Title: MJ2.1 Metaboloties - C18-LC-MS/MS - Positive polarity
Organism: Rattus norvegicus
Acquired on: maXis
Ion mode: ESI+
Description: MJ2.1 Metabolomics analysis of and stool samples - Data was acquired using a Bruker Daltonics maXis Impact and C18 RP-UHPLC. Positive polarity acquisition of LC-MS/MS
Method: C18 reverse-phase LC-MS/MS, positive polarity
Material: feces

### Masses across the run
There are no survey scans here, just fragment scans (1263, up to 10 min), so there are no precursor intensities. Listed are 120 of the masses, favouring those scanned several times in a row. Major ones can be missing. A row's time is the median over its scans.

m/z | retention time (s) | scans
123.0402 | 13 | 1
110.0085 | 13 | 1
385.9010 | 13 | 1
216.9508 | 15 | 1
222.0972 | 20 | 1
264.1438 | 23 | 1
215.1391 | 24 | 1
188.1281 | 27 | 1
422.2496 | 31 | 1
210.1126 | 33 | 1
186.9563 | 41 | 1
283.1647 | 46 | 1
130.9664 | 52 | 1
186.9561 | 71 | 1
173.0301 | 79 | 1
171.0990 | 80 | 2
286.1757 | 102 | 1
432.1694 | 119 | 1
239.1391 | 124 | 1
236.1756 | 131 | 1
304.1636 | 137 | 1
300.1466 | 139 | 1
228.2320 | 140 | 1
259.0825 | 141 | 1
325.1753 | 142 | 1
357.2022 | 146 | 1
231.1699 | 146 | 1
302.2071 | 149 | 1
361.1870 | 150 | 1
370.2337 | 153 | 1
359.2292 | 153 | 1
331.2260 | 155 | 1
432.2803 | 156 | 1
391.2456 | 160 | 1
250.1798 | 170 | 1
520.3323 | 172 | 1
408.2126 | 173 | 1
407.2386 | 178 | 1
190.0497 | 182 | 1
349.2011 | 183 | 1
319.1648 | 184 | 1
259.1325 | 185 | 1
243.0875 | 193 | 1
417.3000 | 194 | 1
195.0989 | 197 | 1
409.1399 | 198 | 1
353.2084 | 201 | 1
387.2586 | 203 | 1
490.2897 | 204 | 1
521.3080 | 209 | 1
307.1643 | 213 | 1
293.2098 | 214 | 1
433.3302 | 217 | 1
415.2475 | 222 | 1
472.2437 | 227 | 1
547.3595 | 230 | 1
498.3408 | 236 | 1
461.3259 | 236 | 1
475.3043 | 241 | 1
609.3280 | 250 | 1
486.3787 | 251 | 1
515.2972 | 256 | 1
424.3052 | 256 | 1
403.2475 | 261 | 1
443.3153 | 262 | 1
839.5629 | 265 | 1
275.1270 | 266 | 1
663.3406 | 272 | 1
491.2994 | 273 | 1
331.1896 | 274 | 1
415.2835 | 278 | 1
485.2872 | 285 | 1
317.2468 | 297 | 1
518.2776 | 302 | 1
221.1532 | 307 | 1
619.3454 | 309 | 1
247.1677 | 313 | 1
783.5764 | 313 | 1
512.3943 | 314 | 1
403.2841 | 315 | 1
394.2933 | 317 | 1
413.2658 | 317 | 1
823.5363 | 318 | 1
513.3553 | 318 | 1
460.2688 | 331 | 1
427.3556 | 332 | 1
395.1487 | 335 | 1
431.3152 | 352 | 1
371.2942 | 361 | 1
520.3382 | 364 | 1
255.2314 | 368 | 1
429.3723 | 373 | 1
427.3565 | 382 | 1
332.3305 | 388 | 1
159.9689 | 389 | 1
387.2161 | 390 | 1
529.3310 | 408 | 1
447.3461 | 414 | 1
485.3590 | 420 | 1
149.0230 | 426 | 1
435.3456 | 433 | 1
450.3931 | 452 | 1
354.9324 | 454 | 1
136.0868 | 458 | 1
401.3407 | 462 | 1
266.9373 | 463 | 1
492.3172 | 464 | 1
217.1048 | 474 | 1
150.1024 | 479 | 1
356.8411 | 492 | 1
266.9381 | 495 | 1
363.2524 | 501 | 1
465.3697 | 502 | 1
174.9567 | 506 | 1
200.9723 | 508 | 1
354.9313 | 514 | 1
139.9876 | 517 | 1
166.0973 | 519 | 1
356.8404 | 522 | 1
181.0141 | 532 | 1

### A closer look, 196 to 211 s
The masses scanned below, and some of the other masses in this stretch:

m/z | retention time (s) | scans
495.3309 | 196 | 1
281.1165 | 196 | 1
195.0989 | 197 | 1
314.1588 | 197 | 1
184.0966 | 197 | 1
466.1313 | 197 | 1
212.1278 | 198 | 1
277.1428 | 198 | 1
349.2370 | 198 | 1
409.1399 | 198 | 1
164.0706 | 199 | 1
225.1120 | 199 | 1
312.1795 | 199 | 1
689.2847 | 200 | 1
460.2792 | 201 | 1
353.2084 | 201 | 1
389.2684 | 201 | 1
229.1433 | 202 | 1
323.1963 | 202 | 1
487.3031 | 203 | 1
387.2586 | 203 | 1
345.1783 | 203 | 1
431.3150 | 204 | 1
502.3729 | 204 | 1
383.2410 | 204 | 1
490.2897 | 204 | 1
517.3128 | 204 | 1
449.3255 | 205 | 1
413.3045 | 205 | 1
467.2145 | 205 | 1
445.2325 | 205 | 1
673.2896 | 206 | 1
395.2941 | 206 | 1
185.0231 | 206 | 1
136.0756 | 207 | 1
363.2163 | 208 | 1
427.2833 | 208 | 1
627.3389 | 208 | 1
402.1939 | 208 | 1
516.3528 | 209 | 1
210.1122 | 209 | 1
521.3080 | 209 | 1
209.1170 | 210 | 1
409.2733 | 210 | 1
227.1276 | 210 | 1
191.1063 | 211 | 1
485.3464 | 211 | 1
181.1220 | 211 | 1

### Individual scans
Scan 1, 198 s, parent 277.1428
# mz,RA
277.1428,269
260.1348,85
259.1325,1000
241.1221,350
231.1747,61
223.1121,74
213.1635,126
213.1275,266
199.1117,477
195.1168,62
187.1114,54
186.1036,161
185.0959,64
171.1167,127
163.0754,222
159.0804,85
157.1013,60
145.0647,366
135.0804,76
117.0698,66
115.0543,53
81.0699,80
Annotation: Ion formula C16H21O4+; adduct and structure open. Estimated probability 1.00.
Annotated peaks:
  277.1428: C16H21O4+ precursor
  259.1325: C16H19O3+
  241.1221: C16H17O2+
  223.1121: C16H15O+
  213.1275: C15H17O+
  199.1117: C14H15O+
  195.1168: C15H15+
  187.1114: C13H15O+
  186.1036: C13H14O+•
  185.0959: C13H13O+
  171.1167: C13H15+
  163.0754: C10H11O2+
  159.0804: C11H11O+
  157.1013: C12H13+
  145.0647: C10H9O+
  135.0804: C9H11O+
  117.0698: C9H9+
  115.0543: C9H7+
  81.0699: C6H9+

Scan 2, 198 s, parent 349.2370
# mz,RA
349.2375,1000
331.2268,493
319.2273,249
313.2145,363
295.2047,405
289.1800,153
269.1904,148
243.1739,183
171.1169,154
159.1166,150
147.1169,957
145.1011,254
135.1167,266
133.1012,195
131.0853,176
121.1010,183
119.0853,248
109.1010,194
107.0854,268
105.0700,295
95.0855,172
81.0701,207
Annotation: Tentatively Alfadolone, CC12CC(=O)C3C(CCC4CC(O)CCC43C)C1CCC2C(=O)CO or a related isomer (C21H32O4, [M+H]+). Estimated probability 0.67.
Annotated peaks:
  349.2375: C21H33O4+ precursor
  331.2268: C21H31O3+
  319.2273: C20H31O3+
  295.2047: C21H27O+
  289.1800: C18H25O3+
  269.1904: C19H25O+
  243.1739: C17H23O+
  171.1169: C13H15+
  159.1166: C12H15+
  147.1169: C11H15+
  145.1011: C11H13+
  135.1167: C10H15+
  133.1012: C10H13+
  131.0853: C10H11+
  121.1010: C9H13+
  119.0853: C9H11+
  109.1010: C8H13+
  107.0854: C8H11+
  105.0700: C8H9+
  95.0855: C7H11+
  81.0701: C6H9+
Chance of each structure for C21H32O4 [M+H]+:
  Alfadolone, CC12CC(=O)C3C(CCC4CC(O)CCC43C)C1CCC2C(=O)CO 46%
  CC(=O)C1(O)CCC2C3CCC4CC(O)CCC4(C)C3C(=O)CC21C 20%
  CC(=O)C1CCC2C3CCC4CC(O)C(O)CC4(C)C3C(=O)CC12C 7%
  none of these 27%

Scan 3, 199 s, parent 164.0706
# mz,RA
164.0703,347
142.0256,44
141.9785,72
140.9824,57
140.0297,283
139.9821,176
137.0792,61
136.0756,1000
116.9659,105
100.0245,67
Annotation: Ion formula C9H10NO2+; adduct and structure open. This ion alone may not settle the call. Estimated probability 0.96.
Annotated peaks:
  164.0703: C9H10NO2+ precursor
  136.0756: C8H10NO+

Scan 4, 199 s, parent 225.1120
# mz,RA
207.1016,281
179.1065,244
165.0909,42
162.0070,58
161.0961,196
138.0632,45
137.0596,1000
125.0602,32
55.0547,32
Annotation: Ion C12H17O4+, likely [M+H]+ of C12H16O4; structure open. Estimated probability 0.97.
Annotated peaks:
  207.1016: C12H15O3+
  179.1065: C11H15O2+
  165.0909: C10H13O2+
  161.0961: C11H13O+
  137.0596: C8H9O2+

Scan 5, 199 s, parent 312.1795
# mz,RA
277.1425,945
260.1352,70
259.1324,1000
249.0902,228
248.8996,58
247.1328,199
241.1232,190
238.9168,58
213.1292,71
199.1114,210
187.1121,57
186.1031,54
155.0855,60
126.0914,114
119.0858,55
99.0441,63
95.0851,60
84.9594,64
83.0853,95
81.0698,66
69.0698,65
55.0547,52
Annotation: Tentative composition C16H26NO5+. Estimated probability 0.54.
Annotated peaks:
  277.1425: C16H21O4+
  259.1324: C16H19O3+
  247.1328: C15H19O3+
  241.1232: C16H17O2+
  199.1114: C14H15O+
  187.1121: C13H15O+
  155.0855: C12H11+
  119.0858: C9H11+
  99.0441: C5H7O2+
  95.0851: C7H11+
  83.0853: C6H11+
  81.0698: C6H9+
  69.0698: C5H9+
  55.0547: C4H7+

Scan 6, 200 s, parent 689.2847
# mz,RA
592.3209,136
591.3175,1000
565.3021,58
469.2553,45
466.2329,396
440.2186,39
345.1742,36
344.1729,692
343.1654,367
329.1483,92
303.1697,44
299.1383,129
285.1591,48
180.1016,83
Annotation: Formula candidates: C33H45N4O10S+ 0.09. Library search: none.

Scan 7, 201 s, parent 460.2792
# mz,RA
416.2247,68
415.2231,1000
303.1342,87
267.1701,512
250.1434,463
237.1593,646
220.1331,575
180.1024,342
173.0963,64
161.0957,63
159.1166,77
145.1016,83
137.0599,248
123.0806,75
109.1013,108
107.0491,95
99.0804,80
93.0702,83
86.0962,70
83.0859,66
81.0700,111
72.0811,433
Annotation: Low-mass fragments fit 159.1166 C12H15+, 145.1016 C11H13+, 137.0599 C8H9O2+, 123.0806 C8H11O+, 109.1013 C8H13+, 107.0491 C7H7O+, 99.0804 C6H11O+, 93.0702 C7H9+, 86.0962 C5H12N+, 83.0859 C6H11+, 81.0700 C6H9+, 72.0811 C4H10N+. Formula candidates: C25H38N3O5+ 0.08. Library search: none.

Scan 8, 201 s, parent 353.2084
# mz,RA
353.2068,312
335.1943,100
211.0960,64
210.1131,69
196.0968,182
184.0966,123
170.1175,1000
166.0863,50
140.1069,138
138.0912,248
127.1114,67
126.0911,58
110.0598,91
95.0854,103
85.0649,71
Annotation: Tentative composition C18H29N2O5+. A better scan would help confirm this. Estimated probability 0.62.
Annotated peaks:
  353.2068: C18H29N2O5+ precursor
  211.0960: C11H15O4+
  210.1131: C11H16NO3+
  196.0968: C10H14NO3+
  184.0966: C9H14NO3+
  170.1175: C9H16NO2+
  166.0863: C9H12NO2+
  140.1069: C8H14NO+
  138.0912: C8H12NO+
  127.1114: C8H15O+
  126.0911: C7H12NO+
  110.0598: C6H8NO+
  95.0854: C7H11+
  85.0649: C5H9O+

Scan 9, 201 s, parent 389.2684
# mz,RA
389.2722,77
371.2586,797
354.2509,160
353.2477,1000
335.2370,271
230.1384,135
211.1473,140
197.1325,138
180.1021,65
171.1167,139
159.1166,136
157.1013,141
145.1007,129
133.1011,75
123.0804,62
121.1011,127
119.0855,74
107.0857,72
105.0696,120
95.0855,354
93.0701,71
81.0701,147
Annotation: Ion C24H37O4+, likely [M+H-2H2O]+ of C24H40O6; structure open. Estimated probability 0.81. Likely class: Steroids and steroid derivatives.
Annotated peaks:
  389.2722: C24H37O4+ precursor
  371.2586: C24H35O3+
  353.2477: C24H33O2+
  335.2370: C24H31O+
  211.1473: C16H19+
  197.1325: C15H17+
  171.1167: C13H15+
  159.1166: C12H15+
  157.1013: C12H13+
  145.1007: C11H13+
  133.1011: C10H13+
  123.0804: C8H11O+
  121.1011: C9H13+
  119.0855: C9H11+
  107.0857: C8H11+
  105.0696: C8H9+
  95.0855: C7H11+
  93.0701: C7H9+
  81.0701: C6H9+
Chance of each structure:
  3beta,7alpha,12alpha-Trihydroxychol-5-en-24-oic Acid, CC(CCC(=O)O)C1CCC2C3C(O)C=C4CC(O)CCC4(C)C3CC(O)C12C as [M+H-H2O]+ 11%
  CC(CCC(=O)O)C1CCC2C3C(O)C(O)C4CC(O)CCC4(C)C3CC(O)C12C as [M+H-2H2O]+ 5%
  CC(CCC(=O)O)C1CCC2C3C(=O)C(O)C4CC(O)CCC4(C)C3CCC12C as [M+H-H2O]+ 4%
  none of these 80%

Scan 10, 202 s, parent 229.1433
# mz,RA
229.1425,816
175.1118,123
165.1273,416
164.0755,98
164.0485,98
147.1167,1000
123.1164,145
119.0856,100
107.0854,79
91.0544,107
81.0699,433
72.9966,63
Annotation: Likely the lipid FA 12:2;O2 (C12H20O4, [M+H]+). Estimated probability 0.70.
Annotated peaks:
  229.1425: C12H21O4+ precursor
  175.1118: C12H15O+
  165.1273: C11H17O+
  147.1167: C11H15+
  123.1164: C9H15+
  119.0856: C9H11+
  107.0854: C8H11+
  91.0544: C7H7+
  81.0699: C6H9+

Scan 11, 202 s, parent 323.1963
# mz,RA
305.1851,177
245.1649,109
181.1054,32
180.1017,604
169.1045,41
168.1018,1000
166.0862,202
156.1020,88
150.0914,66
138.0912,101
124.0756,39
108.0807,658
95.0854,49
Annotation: Tentative composition C17H27N2O4+. Estimated probability 0.64.
Annotated peaks:
  305.1851: C17H25N2O3+
  245.1649: C15H21N2O+
  180.1017: C10H14NO2+
  168.1018: C9H14NO2+
  166.0862: C9H12NO2+
  156.1020: C8H14NO2+
  150.0914: C9H12NO+
  138.0912: C8H12NO+
  108.0807: C7H10N+
  95.0854: C7H11+

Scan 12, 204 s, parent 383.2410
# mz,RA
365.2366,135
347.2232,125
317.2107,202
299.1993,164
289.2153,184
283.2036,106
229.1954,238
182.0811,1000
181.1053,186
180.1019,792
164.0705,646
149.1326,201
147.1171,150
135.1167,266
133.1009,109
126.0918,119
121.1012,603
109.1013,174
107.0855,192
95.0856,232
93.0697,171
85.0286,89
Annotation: Low-mass fragments fit 149.1326 C11H17+, 147.1171 C11H15+, 135.1167 C10H15+, 133.1009 C10H13+, 126.0918 C7H12NO+, 121.1012 C9H13+, 109.1013 C8H13+, 107.0855 C8H11+, 95.0856 C7H11+, 93.0697 C7H9+, 85.0286 C4H5O2+. No formula scored well. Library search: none.

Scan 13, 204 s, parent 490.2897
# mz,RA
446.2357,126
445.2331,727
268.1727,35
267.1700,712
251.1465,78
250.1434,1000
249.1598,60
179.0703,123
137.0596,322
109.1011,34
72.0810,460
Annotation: Tentative composition C26H40N3O6+. Estimated probability 0.55.
Annotated peaks:
  445.2331: C24H33N2O6+
  267.1700: C14H23N2O3+
  250.1434: C14H20NO3+
  249.1598: C14H21N2O2+
  179.0703: C10H11O3+
  137.0596: C8H9O2+
  72.0810: C4H10N+

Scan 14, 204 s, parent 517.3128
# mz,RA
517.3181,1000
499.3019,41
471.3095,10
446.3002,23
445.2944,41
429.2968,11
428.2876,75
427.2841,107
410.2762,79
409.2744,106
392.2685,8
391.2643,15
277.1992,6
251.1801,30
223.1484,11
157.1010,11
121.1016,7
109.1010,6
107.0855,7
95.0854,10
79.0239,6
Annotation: Neutral losses: H2O to 499.3019. Low-mass fragments fit 157.1010 C12H13+, 121.1016 C9H13+, 109.1010 C8H13+, 107.0855 C8H11+, 95.0854 C7H11+. No formula scored well. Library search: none.

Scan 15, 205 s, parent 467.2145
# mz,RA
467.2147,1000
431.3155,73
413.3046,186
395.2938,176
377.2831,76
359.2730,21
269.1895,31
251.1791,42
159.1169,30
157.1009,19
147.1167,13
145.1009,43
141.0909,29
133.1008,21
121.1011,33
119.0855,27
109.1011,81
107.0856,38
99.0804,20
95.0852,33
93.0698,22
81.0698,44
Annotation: Ion formula C24H32N2NaO6+; adduct and structure open. This ion alone may not settle the call.

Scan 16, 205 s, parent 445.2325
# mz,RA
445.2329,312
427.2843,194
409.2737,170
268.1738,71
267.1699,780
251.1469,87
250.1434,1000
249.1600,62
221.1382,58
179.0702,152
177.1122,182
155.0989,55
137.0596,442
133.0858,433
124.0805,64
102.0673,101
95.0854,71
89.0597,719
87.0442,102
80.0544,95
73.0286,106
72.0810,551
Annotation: Tentatively JBIR-94, COc1cc(CCC(=O)NCCCCNC(=O)CCc2ccc(O)c(OC)c2)ccc1O or a related isomer (C24H32N2O6, [M+H]+). Estimated probability 0.52.
Annotated peaks:
  445.2329: C24H33N2O6+ precursor
  267.1699: C14H23N2O3+
  250.1434: C14H20NO3+
  249.1600: C14H21N2O2+
  179.0702: C10H11O3+
  137.0596: C8H9O2+
  95.0854: C7H11+
  87.0442: C4H7O2+
  73.0286: C3H5O2+
  72.0810: C4H10N+
Chance of each structure for C24H32N2O6 [M+H]+:
  JBIR-94, COc1cc(CCC(=O)NCCCCNC(=O)CCc2ccc(O)c(OC)c2)ccc1O 41%
  COc1ccc(CCC(=O)NCCCCNC(=O)CCc2ccc(OC)c(O)c2)cc1O (in silico) 3%
  none of these 56%

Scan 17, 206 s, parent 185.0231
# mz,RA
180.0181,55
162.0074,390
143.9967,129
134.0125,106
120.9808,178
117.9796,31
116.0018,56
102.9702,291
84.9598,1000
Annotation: Likely calcium adduct ion: CaC5H9N2O3+. Estimated probability 0.93.

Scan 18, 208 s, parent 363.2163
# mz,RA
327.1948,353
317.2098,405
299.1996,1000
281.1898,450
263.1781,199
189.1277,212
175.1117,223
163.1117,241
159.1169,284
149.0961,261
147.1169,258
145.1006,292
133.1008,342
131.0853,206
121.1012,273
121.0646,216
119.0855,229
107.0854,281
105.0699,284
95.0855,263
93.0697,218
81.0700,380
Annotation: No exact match. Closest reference: 7-ethenyl-1,4a,7-trimethyl-6-oxo-2,3,4,8,8a,9,10,10a-octahydrophenanthrene-1-carboxylic acid, C=CC1(C)CC2CCC3C(C)(C(=O)O)CCCC3(C)C2=CC1=O ([M+H]+ 317.2111), shifted by +46.0055 (+CH2O2). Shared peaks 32, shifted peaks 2. That gives C21H30O5 ([M+H]+). The formula is firmer than the structure.
Annotated peaks:
  317.2098: C20H29O3+
  299.1996: C20H27O2+
  189.1277: C13H17O+
  175.1117: C12H15O+
  163.1117: C11H15O+
  159.1169: C12H15+
  149.0961: C10H13O+
  147.1169: C11H15+
  145.1006: C11H13+
  133.1008: C10H13+
  131.0853: C10H11+
  121.1012: C9H13+
  121.0646: C8H9O+
  119.0855: C9H11+
  107.0854: C8H11+
  105.0699: C8H9+
  95.0855: C7H11+
  93.0697: C7H9+
  81.0700: C6H9+

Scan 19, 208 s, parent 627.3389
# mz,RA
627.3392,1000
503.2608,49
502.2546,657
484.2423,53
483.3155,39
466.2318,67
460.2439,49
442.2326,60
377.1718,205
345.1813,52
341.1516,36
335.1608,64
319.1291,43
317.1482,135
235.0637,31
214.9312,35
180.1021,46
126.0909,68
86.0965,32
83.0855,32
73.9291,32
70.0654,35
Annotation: Ion C33H47N4O8+, likely [M+H]+ of C33H46N4O8; structure open. Estimated probability 0.92. Likely class: Tetrapyrroles and derivatives.
Annotated peaks:
  627.3392: C33H47N4O8+ precursor
  502.2546: C26H36N3O7+
  484.2423: C26H34N3O6+
  466.2318: C26H32N3O5+
  460.2439: C24H34N3O6+
  442.2326: C24H32N3O5+
  377.1718: C19H25N2O6+
  345.1813: C19H25N2O4+
  335.1608: C17H23N2O5+
  319.1291: C16H19N2O5+
  317.1482: C17H21N2O4+
  180.1021: C10H14NO2+
  126.0909: C7H12NO+
  86.0965: C5H12N+
  83.0855: C6H11+
  70.0654: C4H8N+

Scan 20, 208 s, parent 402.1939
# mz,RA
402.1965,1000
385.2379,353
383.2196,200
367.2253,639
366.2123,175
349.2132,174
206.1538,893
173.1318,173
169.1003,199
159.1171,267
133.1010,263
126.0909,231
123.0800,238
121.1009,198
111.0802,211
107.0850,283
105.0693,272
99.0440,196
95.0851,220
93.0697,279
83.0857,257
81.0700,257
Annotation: Tentative composition C22H29ClN3O2+. Estimated probability 0.53.
Annotated peaks:
  402.1965: C22H29ClN3O2+ precursor
  367.2253: C22H29N3O2+•
  206.1538: C13H20NO+
  173.1318: C13H17+
  169.1003: C13H13+
  159.1171: C12H15+
  133.1010: C10H13+
  126.0909: C7H12NO+
  123.0800: C8H11O+
  121.1009: C9H13+
  111.0802: C7H11O+
  107.0850: C8H11+
  105.0693: C8H9+
  99.0440: C5H7O2+
  95.0851: C7H11+
  93.0697: C7H9+
  83.0857: C6H11+
  81.0700: C6H9+

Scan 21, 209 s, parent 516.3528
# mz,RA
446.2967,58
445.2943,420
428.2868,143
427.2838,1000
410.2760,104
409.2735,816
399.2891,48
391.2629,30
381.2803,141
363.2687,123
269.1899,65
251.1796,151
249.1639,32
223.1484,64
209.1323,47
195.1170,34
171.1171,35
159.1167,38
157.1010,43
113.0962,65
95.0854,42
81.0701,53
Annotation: Ion C27H50NO8+, likely [M+NH4]+ of C27H46O8; structure open. Estimated probability 0.88. Likely class: Steroids and steroid derivatives.
Annotated peaks:
  445.2943: C27H41O5+
  427.2838: C27H39O4+
  399.2891: C26H39O3+
  381.2803: C26H37O2+
  269.1899: C19H25O+
  251.1796: C19H23+
  223.1484: C17H19+
  209.1323: C16H17+
  157.1010: C12H13+
  113.0962: C7H13O+
  95.0854: C7H11+
  81.0701: C6H9+

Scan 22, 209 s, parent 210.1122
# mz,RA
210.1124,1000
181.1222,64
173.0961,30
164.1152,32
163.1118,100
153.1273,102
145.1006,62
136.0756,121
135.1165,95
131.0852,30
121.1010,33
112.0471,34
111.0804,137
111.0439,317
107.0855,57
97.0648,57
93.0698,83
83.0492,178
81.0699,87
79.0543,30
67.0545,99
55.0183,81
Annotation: Ion formula C11H16NO3+; adduct and structure open. Estimated probability 1.00.
Annotated peaks:
  210.1124: C11H16NO3+ precursor
  136.0756: C8H10NO+
  135.1165: C10H15+
  131.0852: C10H11+
  121.1010: C9H13+
  111.0804: C7H11O+
  111.0439: C6H7O2+
  107.0855: C8H11+
  97.0648: C6H9O+
  93.0698: C7H9+
  83.0492: C5H7O+
  81.0699: C6H9+
  79.0543: C6H7+
  67.0545: C5H7+
  55.0183: C3H3O+

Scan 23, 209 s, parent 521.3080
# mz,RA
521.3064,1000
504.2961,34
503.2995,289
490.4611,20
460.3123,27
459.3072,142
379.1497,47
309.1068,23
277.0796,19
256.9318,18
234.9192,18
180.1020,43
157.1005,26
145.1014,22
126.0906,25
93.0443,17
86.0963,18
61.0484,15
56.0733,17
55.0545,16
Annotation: Elutes with scan 21, and the two masses fit one molecule, C27H46O8, as [M+NH4]+ there and [M+Na]+ here. The ion is then C27H46NaO8+.
Annotated peaks:
  521.3064: C27H46NaO8+ precursor
  503.2995: C27H44NaO7+
  459.3072: C26H44NaO5+
  157.1005: C12H13+
  145.1014: C11H13+
  55.0545: C4H7+

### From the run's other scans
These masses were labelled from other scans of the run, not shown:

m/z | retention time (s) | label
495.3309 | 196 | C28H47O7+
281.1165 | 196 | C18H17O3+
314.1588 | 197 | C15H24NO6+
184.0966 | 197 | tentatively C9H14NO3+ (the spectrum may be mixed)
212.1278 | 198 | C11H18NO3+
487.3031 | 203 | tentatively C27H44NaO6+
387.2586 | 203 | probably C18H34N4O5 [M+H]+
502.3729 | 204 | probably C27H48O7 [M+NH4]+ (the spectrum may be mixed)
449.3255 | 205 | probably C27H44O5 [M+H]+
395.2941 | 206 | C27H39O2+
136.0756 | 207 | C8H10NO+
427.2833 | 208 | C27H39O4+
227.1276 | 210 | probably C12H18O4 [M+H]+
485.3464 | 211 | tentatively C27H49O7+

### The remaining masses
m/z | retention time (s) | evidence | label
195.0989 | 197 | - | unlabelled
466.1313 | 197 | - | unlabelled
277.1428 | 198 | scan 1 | C16H21O4+
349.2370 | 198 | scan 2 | tentatively Alfadolone or an isomer, C21H32O4 [M+H]+
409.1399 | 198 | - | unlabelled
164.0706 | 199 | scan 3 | probably C9H10NO2+
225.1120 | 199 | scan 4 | probably C12H16O4 [M+H]+
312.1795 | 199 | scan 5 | tentatively C16H26NO5+
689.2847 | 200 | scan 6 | unlabelled
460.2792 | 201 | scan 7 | unlabelled
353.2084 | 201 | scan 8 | tentatively C18H29N2O5+
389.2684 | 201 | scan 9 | probably C24H40O6 [M+H-2H2O]+
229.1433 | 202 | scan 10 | likely FA 12:2;O2, C12H20O4 [M+H]+
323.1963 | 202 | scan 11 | tentatively C17H27N2O4+
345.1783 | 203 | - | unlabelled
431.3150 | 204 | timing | probably [M+H-H2O]+ of the molecule that gives 449.3255 (C27H44O5)
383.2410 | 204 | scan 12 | unlabelled
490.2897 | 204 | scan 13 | tentatively C26H40N3O6+
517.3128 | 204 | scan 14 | unlabelled
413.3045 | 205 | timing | probably [M+H-2H2O]+ of the molecule that gives 449.3255 (C27H44O5)
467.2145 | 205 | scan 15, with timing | probably [M+Na]+ of the molecule that gives 445.2325 (tentatively JBIR-94 or an isomer)
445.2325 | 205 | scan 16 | tentatively JBIR-94 or an isomer, C24H32N2O6 [M+H]+
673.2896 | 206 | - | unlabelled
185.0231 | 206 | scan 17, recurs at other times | probably a calcium adduct ion (perhaps background, or a peak's tail)
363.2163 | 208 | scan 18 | probably C21H30O5 [M+H]+
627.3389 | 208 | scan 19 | probably C33H46N4O8 [M+H]+
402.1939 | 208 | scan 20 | tentatively C22H29ClN3O2+
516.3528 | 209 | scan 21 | probably C27H46O8 [M+NH4]+
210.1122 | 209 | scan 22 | C11H16NO3+
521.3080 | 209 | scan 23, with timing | probably [M+Na]+ of the molecule that gives 516.3528 (C27H46O8)
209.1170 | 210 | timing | probably [M+H-H2O]+ of the molecule that gives 227.1276 (C12H18O4)
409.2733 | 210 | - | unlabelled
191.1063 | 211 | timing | probably [M+H-2H2O]+ of the molecule that gives 227.1276 (C12H18O4)
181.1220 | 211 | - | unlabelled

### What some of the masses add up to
- At 205 s, 3 masses probably come from one molecule, C27H44O5: 449.3255 [M+H]+, 431.3150 [M+H-H2O]+ and 413.3045 [M+H-2H2O]+.
- At 205 s, 2 masses probably come from one molecule, tentatively JBIR-94 or an isomer (C24H32N2O6): 445.2325 [M+H]+ and 467.2145 [M+Na]+.
- At 209 s, 2 masses probably come from one molecule, C27H46O8: 516.3528 [M+NH4]+ and 521.3080 [M+Na]+.
- At 210 s, 3 masses probably come from one molecule, C12H18O4: 227.1276 [M+H]+, 209.1170 [M+H-H2O]+ and 191.1063 [M+H-2H2O]+.